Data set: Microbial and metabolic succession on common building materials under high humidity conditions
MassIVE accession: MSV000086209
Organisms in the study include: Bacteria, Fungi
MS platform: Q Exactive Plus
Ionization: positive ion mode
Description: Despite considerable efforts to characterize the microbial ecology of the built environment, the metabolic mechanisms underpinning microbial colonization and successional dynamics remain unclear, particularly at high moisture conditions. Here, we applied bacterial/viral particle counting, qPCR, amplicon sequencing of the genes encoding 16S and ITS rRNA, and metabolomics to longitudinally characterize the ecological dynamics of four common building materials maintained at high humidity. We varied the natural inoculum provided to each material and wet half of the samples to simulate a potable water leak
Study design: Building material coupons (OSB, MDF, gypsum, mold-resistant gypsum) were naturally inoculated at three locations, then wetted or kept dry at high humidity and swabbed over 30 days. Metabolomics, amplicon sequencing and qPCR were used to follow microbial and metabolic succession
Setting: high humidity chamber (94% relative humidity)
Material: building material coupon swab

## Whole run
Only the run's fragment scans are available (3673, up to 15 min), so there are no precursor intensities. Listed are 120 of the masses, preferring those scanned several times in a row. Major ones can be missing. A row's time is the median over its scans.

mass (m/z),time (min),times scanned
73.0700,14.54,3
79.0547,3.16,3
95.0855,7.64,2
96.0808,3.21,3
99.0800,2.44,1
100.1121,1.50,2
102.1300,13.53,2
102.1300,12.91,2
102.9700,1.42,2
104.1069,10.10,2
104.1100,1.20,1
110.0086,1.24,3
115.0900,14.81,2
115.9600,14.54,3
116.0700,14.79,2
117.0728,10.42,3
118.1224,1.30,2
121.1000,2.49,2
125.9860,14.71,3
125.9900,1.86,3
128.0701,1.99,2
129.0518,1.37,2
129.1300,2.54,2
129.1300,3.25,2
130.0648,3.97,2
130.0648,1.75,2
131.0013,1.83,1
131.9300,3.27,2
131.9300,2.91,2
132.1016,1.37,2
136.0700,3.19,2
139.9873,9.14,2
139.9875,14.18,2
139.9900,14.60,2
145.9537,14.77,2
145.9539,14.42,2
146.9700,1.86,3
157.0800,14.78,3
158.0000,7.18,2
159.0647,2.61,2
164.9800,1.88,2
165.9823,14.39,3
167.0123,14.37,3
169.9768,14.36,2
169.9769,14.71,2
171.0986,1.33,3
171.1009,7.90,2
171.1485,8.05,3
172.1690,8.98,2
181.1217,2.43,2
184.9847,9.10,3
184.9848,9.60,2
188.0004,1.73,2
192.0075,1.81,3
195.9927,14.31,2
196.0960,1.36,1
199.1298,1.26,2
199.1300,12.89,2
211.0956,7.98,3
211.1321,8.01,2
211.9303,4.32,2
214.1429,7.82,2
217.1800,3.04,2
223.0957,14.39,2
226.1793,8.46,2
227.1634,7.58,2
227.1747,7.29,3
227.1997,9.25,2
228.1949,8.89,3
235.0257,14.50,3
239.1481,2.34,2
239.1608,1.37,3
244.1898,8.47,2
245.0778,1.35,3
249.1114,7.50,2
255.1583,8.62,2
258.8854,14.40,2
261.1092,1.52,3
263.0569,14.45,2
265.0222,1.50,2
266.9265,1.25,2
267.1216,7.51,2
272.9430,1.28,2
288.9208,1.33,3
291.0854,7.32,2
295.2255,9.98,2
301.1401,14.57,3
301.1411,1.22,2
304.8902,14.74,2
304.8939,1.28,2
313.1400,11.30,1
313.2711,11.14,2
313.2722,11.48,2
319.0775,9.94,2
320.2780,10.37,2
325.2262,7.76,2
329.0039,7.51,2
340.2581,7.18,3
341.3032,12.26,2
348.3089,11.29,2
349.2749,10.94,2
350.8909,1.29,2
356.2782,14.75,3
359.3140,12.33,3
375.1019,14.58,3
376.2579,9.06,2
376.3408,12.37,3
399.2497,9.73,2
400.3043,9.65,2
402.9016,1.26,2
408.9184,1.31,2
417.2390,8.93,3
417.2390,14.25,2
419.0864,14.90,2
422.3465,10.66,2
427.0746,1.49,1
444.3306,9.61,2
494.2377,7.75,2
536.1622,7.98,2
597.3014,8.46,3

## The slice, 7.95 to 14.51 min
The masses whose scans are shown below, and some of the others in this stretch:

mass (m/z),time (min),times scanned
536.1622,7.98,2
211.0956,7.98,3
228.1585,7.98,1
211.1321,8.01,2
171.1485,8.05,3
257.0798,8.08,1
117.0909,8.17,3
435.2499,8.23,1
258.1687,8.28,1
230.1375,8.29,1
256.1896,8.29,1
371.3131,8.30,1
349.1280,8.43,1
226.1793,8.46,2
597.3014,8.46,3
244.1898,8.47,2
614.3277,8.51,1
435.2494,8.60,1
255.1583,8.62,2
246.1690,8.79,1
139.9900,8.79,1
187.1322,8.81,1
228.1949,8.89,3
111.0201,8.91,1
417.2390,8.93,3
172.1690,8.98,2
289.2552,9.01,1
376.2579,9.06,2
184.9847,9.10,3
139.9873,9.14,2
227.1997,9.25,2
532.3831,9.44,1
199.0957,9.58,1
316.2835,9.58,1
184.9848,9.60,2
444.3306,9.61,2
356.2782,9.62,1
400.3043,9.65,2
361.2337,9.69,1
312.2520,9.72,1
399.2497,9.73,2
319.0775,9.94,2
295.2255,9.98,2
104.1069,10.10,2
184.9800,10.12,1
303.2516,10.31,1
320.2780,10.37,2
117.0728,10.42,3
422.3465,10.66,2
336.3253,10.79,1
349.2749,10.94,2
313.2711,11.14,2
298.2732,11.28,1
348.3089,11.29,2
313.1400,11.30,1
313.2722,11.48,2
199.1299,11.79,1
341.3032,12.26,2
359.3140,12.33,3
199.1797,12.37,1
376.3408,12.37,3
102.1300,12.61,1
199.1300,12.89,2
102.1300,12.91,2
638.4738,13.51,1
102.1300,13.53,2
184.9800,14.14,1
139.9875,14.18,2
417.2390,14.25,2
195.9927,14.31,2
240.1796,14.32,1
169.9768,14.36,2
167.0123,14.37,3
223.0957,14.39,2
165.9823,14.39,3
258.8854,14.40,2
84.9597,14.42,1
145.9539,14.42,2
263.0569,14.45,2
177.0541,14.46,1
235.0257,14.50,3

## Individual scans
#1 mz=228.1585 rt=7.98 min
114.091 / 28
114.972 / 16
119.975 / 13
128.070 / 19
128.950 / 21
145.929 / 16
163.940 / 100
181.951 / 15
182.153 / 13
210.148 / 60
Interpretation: C12H22NO3+; most likely C12H21NO3 as [M+H]+. No structure assigned. Much of the strong signal is not assigned to this ion.

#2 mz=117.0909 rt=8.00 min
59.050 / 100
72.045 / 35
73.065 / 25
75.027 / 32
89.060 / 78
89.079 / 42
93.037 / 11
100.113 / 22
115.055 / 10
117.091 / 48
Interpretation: Composition C6H13O2+; not identified further. May be an in-source fragment. (p = 0.96).
Annotated peaks:
117.091 C6H13O2+ precursor
89.060 C4H9O2+ (C2H4 lost)
73.065 C4H9O+ (C2H4O lost)
59.050 C3H7O+ (C3H6O lost)

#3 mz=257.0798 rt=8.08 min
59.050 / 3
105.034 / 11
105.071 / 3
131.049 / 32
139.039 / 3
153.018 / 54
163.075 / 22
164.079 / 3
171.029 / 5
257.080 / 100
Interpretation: [M+H]+ of C15H12O4, probably Pinocembrin, O=C1CC(c2ccccc2)Oc2cc(O)cc(O)c21. (p = 0.78). Class: Flavonoids.
Ranked candidates for C15H12O4 [M+H]+:
78% Pinocembrin, O=C1CC(c2ccccc2)Oc2cc(O)cc(O)c21
6% Pinocembrin chalcone, O=C(C=Cc1ccccc1)c1c(O)cc(O)cc1O
16% not listed
Annotated peaks:
257.080 C15H13O4+ precursor
153.018 C7H5O4+
139.039 C7H7O3+
131.049 C9H7O+
105.071 C8H9+
105.034 C7H5O+ benzoyl
59.050 C3H7O+

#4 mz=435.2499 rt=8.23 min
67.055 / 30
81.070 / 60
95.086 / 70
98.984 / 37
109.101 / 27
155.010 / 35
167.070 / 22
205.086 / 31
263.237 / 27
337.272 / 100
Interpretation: C21H40O7P+; most likely C21H39O7P as [M+H]+. No structure assigned. (p = 0.91).
Annotated peaks:
337.272 C21H37O3+ (H3PO4 lost)
263.237 C18H31O+
205.086 C12H13O3+
167.070 C9H11O3+
155.010 C3H8O5P+
109.101 C8H13+
98.984 H4O4P+
95.086 C7H11+
81.070 C6H9+
67.055 C5H7+

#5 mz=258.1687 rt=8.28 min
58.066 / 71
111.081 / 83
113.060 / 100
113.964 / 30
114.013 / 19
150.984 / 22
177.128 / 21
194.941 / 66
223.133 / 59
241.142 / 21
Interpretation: Best ion formula, uncertain: C13H24NO4+. (p = 0.81).
Annotated peaks:
241.142 C13H21O4+ (NH3 lost)
223.133 C13H19O3+ (H2O + NH3 lost)
177.128 C12H17O+
113.060 C6H9O2+
111.081 C7H11O+
58.066 C3H8N+

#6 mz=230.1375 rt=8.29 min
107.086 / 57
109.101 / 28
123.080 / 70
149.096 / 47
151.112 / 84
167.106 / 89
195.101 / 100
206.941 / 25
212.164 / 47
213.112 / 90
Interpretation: Composition C11H20NO4+; not identified further. (p = 1.00).
Annotated peaks:
213.112 C11H17O4+ (NH3 lost)
195.101 C11H15O3+ (H2O + NH3 lost)
167.106 C10H15O2+ (CH5NO2 lost)
151.112 C10H15O+ (CH5NO3 lost)
149.096 C10H13O+
123.080 C8H11O+
109.101 C8H13+
107.086 C8H11+

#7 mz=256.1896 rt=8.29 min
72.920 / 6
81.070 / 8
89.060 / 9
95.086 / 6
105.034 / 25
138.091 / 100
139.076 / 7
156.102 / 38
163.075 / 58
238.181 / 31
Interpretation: Composition C14H26NO3+; not identified further. (p = 0.97).
Annotated peaks:
238.181 C14H24NO2+ (H2O lost)
156.102 C8H14NO2+
139.076 C8H11O2+
138.091 C8H12NO+
105.034 C7H5O+
95.086 C7H11+
81.070 C6H9+

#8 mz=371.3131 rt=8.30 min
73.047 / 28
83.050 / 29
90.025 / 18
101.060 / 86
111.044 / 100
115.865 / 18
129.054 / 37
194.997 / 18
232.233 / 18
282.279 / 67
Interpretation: C22H43O4+; most likely C22H42O4 as [M+H]+. No structure assigned. (p = 0.94).
Ranked candidates for C22H42O4 [M+H]+:
22% Di(2-ethylhexyl) adipate, CCCCC(CC)COC(=O)CCCCC(=O)OCC(CC)CCCC
20% Dioctyl adipate, CCCCCCCCOC(=O)CCCCC(=O)OCCCCCCCC
3% bis(6-methylheptyl) hexanedioate, CC(C)CCCCCOC(=O)CCCCC(=O)OCCCCCC(C)C
55% not listed
Annotated peaks:
129.054 C6H9O3+
111.044 C6H7O2+
101.060 C5H9O2+
83.050 C5H7O+

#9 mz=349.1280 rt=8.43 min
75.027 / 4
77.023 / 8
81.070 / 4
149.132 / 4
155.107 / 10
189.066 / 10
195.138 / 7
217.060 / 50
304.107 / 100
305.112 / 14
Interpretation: Losses from the precursor: CH3NO to 304.107. Fragments with one fitting formula: 77.023 C2H5O3+. No confident formula. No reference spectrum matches.

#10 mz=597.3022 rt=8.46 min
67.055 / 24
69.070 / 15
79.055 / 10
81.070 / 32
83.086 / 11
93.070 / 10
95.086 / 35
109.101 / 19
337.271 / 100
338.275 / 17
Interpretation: Probably LPI 18:2, C27H49O12P, as [M+H]+. (p = 0.83).
Annotated peaks:
337.271 C21H37O3+
109.101 C8H13+
95.086 C7H11+
93.070 C7H9+
83.086 C6H11+
81.070 C6H9+
79.055 C6H7+
69.070 C5H9+
67.055 C5H7+

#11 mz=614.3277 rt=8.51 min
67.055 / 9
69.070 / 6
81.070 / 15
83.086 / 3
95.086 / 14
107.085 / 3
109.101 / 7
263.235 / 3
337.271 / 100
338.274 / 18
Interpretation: Appears at about the same time as scan 10, and together they fit one molecule, C27H49O12P, as [M+H]+ there and [M+NH4]+ here. Probably LPI 18:2, C27H49O12P, as [M+NH4]+. (p = 0.85).
Annotated peaks:
337.271 C21H37O3+
109.101 C8H13+
95.086 C7H11+
81.070 C6H9+
69.070 C5H9+
67.055 C5H7+

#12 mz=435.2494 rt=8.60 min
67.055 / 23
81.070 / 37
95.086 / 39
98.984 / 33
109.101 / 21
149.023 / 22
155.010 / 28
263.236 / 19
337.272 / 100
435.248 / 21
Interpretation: C21H40O7P+; most likely C21H39O7P as [M+H]+. No structure assigned. (p = 0.90).
Annotated peaks:
435.248 C21H40O7P+ precursor
337.272 C21H37O3+ (H3PO4 lost)
263.236 C18H31O+
155.010 C3H8O5P+
149.023 C8H5O3+
109.101 C8H13+
98.984 H4O4P+
95.086 C7H11+
81.070 C6H9+
67.055 C5H7+

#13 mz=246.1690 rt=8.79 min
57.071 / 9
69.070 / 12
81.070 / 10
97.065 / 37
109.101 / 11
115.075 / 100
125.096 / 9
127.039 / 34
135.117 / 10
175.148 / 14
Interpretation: Best ion formula, uncertain: C12H24NO4+. (p = 0.88).
Annotated peaks:
135.117 C10H15+
127.039 C6H7O3+
125.096 C8H13O+
115.075 C6H11O2+
109.101 C8H13+
97.065 C6H9O+
81.070 C6H9+
69.070 C5H9+
57.071 C4H9+

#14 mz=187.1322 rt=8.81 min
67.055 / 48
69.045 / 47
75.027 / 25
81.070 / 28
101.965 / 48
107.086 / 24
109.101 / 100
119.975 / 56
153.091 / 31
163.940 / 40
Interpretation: C10H19O3+; most likely C10H18O3 as [M+H]+. No structure assigned. (p = 0.93).
Annotated peaks:
153.091 C9H13O2+
109.101 C8H13+ (C2H6O3 lost)
107.086 C8H11+
81.070 C6H9+
67.055 C5H7+

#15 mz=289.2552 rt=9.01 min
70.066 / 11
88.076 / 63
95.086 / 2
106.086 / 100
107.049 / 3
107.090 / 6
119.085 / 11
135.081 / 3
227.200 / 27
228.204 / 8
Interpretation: Fragments with one fitting formula: 88.076 C4H10NO+, 70.066 C4H8N+. No confident formula. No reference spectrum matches.

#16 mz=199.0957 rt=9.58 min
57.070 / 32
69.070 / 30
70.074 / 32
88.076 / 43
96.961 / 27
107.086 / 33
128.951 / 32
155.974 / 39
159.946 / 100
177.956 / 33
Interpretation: Best ion formula, uncertain: C10H15O4+. Another ion of the same compound would help confirm this. Much of the strong signal is not assigned to this ion.

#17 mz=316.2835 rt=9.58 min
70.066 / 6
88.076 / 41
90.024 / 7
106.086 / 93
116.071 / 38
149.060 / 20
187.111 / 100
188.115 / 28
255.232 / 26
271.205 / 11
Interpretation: C18H38NO3+; most likely C18H37NO3 as [M+H]+. No structure assigned. (p = 0.74).
Ranked candidates for C18H37NO3 [M+H]+:
14% N,N-bis(2-hydroxyethyl)tetradecanamide, CCCCCCCCCCCCCC(=O)N(CCO)CCO
86% not listed
Annotated peaks:
255.232 C16H31O2+ (C2H7NO lost)
116.071 C5H10NO2+
106.086 C4H12NO2+
88.076 C4H10NO+
70.066 C4H8N+

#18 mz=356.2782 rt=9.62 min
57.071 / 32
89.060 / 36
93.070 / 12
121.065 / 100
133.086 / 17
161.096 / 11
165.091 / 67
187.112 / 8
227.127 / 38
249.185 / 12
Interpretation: [M+NH4]+ of C20H34O4, probably CC(C)(C)CC(C)(C)c1ccc(OCCOCCOCCO)cc1. (p = 0.71).
Ranked candidates for C20H34O4 [M+NH4]+:
71% CC(C)(C)CC(C)(C)c1ccc(OCCOCCOCCO)cc1
29% not listed
Annotated peaks:
227.127 C12H19O4+ from *c1ccc(OCCOCCOCCO)cc1
187.112 C13H15O+
165.091 C10H13O2+
161.096 C11H13O+
121.065 C8H9O+
93.070 C7H9+
57.071 C4H9+ from *C(C)(C)C

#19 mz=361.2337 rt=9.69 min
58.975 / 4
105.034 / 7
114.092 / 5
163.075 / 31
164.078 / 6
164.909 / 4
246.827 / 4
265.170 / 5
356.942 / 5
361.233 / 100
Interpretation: Comes out with scan 18, and the two masses fit one molecule, C20H34O4, as [M+NH4]+ there and [M+Na]+ here. The ion is then C20H34NaO4+.
Annotated peaks:
361.233 C20H34NaO4+ precursor
163.075 C10H11O2+
105.034 C7H5O+

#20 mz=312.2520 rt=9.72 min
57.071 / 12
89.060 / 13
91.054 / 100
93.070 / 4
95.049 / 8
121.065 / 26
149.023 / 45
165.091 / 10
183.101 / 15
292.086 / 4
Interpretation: [M+NH4]+ of C18H30O3, probably NP-40, CC(C)(C)CC(C)(C)c1ccc(OCCOCCO)cc1. (p = 0.76).
Ranked candidates for C18H30O3 [M+NH4]+:
76% NP-40, CC(C)(C)CC(C)(C)c1ccc(OCCOCCO)cc1
24% not listed
Annotated peaks:
183.101 C10H15O3+ from *c1ccc(OCCOCCO)cc1
165.091 C10H13O2+
121.065 C8H9O+
95.049 C6H7O+
91.054 C7H7+
57.071 C4H9+ from *C(C)(C)C

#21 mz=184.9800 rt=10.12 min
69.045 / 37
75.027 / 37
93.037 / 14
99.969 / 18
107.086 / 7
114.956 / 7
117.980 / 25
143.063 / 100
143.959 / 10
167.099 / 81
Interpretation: No confident formula. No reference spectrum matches.

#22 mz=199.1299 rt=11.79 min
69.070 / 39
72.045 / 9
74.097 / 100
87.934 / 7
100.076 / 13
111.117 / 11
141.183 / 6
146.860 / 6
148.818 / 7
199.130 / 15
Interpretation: No confident formula. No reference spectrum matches.

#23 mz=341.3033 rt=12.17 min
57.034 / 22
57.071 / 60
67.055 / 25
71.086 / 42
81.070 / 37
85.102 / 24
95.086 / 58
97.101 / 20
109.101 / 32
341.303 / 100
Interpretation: Composition C21H41O3+; not identified further. (p = 1.00). Class: Glycerolipids.
Annotated peaks:
341.303 C21H41O3+ precursor
109.101 C8H13+
97.101 C7H13+
95.086 C7H11+
85.102 C6H13+
81.070 C6H9+
71.086 C5H11+
67.055 C5H7+
57.071 C4H9+
57.034 C3H5O+

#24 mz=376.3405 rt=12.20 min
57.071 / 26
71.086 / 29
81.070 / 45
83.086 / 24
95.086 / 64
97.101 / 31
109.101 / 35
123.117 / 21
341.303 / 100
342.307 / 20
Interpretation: C21H42O4, seen as [M+NH4]+: MG 18:0.
Annotated peaks:
341.303 C21H41O3+ (H2O + NH3 lost)
123.117 C9H15+
109.101 C8H13+
97.101 C7H13+
95.086 C7H11+
83.086 C6H11+
81.070 C6H9+
71.086 C5H11+

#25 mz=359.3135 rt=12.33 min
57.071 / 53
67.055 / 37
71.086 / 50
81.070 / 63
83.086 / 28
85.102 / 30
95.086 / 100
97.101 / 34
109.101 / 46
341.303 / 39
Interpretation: Appears at about the same time as scan 24, and the two masses fit one molecule, C21H42O4, as [M+NH4]+ there and [M+H]+ here. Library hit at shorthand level: MG 18:0 | C21H42O4 | [M+H]+. Branching and the place of the chain on the backbone are not determined.
Annotated peaks:
341.303 C21H41O3+ (H2O lost)
109.101 C8H13+
97.101 C7H13+
95.086 C7H11+
85.102 C6H13+
83.086 C6H11+
81.070 C6H9+
71.086 C5H11+
67.055 C5H7+
57.071 C4H9+

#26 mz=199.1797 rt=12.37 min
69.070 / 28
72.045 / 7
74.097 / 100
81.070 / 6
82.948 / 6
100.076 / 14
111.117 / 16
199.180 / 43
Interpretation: C11H23N2O+; most likely C11H22N2O as [M+H]+. No structure assigned. (p = 0.89).
Ranked candidates for C11H22N2O [M+H]+:
22% 3-cyclohexyl-1,1-diethylurea, CCN(CC)C(=O)NC1CCCCC1
78% not listed
Annotated peaks:
199.180 C11H23N2O+ precursor
111.117 C8H15+ (C3H8N2O lost)
100.076 C5H10NO+ (C6H13N lost)
81.070 C6H9+
74.097 C4H12N+
72.045 C3H6NO+
69.070 C5H9+

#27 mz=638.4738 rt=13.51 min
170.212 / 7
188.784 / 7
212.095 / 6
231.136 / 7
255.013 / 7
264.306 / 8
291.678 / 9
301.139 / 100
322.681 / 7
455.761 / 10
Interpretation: A weak lead: PA 30:0, C33H65O8P, [M+NH4]+. (p = 0.53).
Annotated peaks:
301.139 C11H26O7P+
231.136 C15H19O2+

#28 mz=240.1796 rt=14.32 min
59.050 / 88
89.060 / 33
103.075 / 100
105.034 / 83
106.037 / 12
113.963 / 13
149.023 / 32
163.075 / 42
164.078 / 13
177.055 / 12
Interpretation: Tetraglyme, COCCOCCOCCOCCOC or a close isomer (C10H22O5, [M+NH4]+). (p = 0.94).
Ranked candidates for C10H22O5 [M+NH4]+:
44% Tetraglyme, COCCOCCOCCOCCOC
56% not listed
Annotated peaks:
103.075 C5H11O2+
89.060 C4H9O2+
59.050 C3H7O+

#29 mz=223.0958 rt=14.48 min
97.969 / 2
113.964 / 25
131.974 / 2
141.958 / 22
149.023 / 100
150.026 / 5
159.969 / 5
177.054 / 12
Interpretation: Best structure, with high confidence: Diethyl phthalate, CCOC(=O)c1ccccc1C(=O)OCC (C12H14O4, [M+H]+). (p = 0.95).
Ranked candidates for C12H14O4 [M+H]+:
95% Diethyl phthalate, CCOC(=O)c1ccccc1C(=O)OCC
5% not listed
Annotated peaks:
177.054 C10H9O3+ (C2H6O lost)
149.023 C8H5O3+ (C4H10O lost)

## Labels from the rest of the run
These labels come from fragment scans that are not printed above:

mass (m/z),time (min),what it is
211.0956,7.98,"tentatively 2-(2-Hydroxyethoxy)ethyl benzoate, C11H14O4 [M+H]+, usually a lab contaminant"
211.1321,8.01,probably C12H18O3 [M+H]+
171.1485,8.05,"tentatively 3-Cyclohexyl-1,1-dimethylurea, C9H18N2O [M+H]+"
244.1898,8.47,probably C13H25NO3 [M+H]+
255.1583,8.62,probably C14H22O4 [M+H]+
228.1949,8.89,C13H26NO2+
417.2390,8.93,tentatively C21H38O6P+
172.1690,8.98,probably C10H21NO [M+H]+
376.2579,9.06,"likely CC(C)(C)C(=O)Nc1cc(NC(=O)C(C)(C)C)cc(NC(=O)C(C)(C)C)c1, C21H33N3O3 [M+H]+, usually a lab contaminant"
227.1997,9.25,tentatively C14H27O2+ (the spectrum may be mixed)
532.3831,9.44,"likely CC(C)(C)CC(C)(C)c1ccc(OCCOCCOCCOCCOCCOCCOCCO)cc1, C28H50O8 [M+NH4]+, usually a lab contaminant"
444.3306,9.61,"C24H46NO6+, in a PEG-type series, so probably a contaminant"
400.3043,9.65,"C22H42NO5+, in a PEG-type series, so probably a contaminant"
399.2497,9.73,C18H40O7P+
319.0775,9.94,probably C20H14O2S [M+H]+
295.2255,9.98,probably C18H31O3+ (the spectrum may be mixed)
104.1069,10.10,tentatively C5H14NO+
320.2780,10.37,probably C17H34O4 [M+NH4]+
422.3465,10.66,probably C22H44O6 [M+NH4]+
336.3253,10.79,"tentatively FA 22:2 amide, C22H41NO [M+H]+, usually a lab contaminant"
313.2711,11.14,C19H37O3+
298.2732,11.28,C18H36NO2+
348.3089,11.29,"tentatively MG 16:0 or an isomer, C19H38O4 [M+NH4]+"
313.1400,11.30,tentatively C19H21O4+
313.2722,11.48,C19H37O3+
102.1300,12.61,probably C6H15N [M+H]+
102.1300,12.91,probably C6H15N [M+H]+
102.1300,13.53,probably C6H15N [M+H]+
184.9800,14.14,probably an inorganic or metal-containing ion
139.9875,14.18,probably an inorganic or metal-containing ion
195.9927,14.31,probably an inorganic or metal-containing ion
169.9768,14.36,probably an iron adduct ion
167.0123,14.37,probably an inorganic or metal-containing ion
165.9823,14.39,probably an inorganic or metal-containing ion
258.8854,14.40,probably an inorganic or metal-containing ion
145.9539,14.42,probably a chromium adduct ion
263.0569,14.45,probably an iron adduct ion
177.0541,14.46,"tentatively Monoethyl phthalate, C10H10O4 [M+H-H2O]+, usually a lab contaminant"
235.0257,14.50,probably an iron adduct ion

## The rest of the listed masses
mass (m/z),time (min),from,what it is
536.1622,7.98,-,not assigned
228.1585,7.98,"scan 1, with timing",probably [M+NH4]+ of the molecule that gives 211.1321 (C12H18O3)
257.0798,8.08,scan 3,"likely Pinocembrin, C15H12O4 [M+H]+"
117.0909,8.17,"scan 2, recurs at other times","C6H13O2+ (perhaps background, or a peak's tail)"
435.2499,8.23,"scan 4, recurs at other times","probably C21H39O7P [M+H]+ (perhaps background, or a peak's tail)"
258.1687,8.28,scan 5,tentatively C13H24NO4+
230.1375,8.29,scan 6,C11H20NO4+
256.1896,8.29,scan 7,C14H26NO3+
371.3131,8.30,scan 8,probably C22H42O4 [M+H]+
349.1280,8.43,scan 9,not assigned
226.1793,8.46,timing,probably [M+H-H2O]+ of the molecule that gives 244.1898 (C13H25NO3)
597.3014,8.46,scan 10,"likely LPI 18:2, C27H49O12P [M+H]+"
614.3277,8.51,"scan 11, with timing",probably [M+NH4]+ of the molecule that gives 597.3014 (likely LPI 18:2)
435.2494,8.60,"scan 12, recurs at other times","probably C21H39O7P [M+H]+ (perhaps background, or a peak's tail)"
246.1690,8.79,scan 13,tentatively C12H24NO4+
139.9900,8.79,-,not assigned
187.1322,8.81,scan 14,probably C10H18O3 [M+H]+
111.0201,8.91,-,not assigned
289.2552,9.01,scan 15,not assigned
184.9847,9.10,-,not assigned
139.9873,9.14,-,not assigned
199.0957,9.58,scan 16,tentatively C10H15O4+ (the spectrum may be mixed)
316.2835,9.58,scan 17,probably C18H37NO3 [M+H]+
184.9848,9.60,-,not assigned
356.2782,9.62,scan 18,"likely CC(C)(C)CC(C)(C)c1ccc(OCCOCCOCCO)cc1, C20H34O4 [M+NH4]+, usually a lab contaminant"
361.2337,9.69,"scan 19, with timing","probably [M+Na]+ of the molecule that gives 356.2782 (likely CC(C)(C)CC(C)(C)c1ccc(OCCOCCOCCO)cc1), usually a lab contaminant"
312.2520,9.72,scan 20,"likely NP-40, C18H30O3 [M+NH4]+, usually a lab contaminant"
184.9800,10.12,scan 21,not assigned
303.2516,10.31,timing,probably [M+H]+ of the molecule that gives 320.2780 (C17H34O4)
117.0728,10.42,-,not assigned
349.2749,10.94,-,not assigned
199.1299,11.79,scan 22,not assigned
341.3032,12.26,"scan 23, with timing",probably [M+H-H2O]+ of the molecule that gives 359.3140 (putatively MG 18:0)
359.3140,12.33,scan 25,"putatively MG 18:0, C21H42O4 [M+H]+"
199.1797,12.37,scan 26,probably C11H22N2O [M+H]+
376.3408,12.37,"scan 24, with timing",probably [M+NH4]+ of the molecule that gives 359.3140 (putatively MG 18:0)
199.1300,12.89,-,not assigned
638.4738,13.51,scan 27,"tentatively PA 30:0, C33H65O8P [M+NH4]+"
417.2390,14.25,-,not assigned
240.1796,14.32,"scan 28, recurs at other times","Tetraglyme or an isomer, C10H22O5 [M+NH4]+, usually a lab contaminant (perhaps background, or a peak's tail)"
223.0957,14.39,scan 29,"Diethyl phthalate, C12H14O4 [M+H]+, usually a lab contaminant"
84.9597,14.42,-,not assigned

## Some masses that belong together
- At 8.01 min, 2 masses probably come from one molecule, C12H18O3: 211.1321 [M+H]+ and 228.1585 [M+NH4]+.
- At 8.46 min, 2 masses probably come from one molecule, likely LPI 18:2 (C27H49O12P): 597.3014 [M+H]+ and 614.3277 [M+NH4]+.
- At 8.47 min, 2 masses probably come from one molecule, C13H25NO3: 244.1898 [M+H]+ and 226.1793 [M+H-H2O]+.
- At 9.62 min, 2 masses probably come from one molecule, likely CC(C)(C)CC(C)(C)c1ccc(OCCOCCOCCO)cc1 (C20H34O4), usually a lab contaminant: 356.2782 [M+NH4]+ and 361.2337 [M+Na]+.
- At 10.37 min, 2 masses probably come from one molecule, C17H34O4: 320.2780 [M+NH4]+ and 303.2516 [M+H]+.
- At 12.33 min, 3 masses probably come from one molecule, putatively MG 18:0 (C21H42O4): 359.3140 [M+H]+, 376.3408 [M+NH4]+ and 341.3032 [M+H-H2O]+.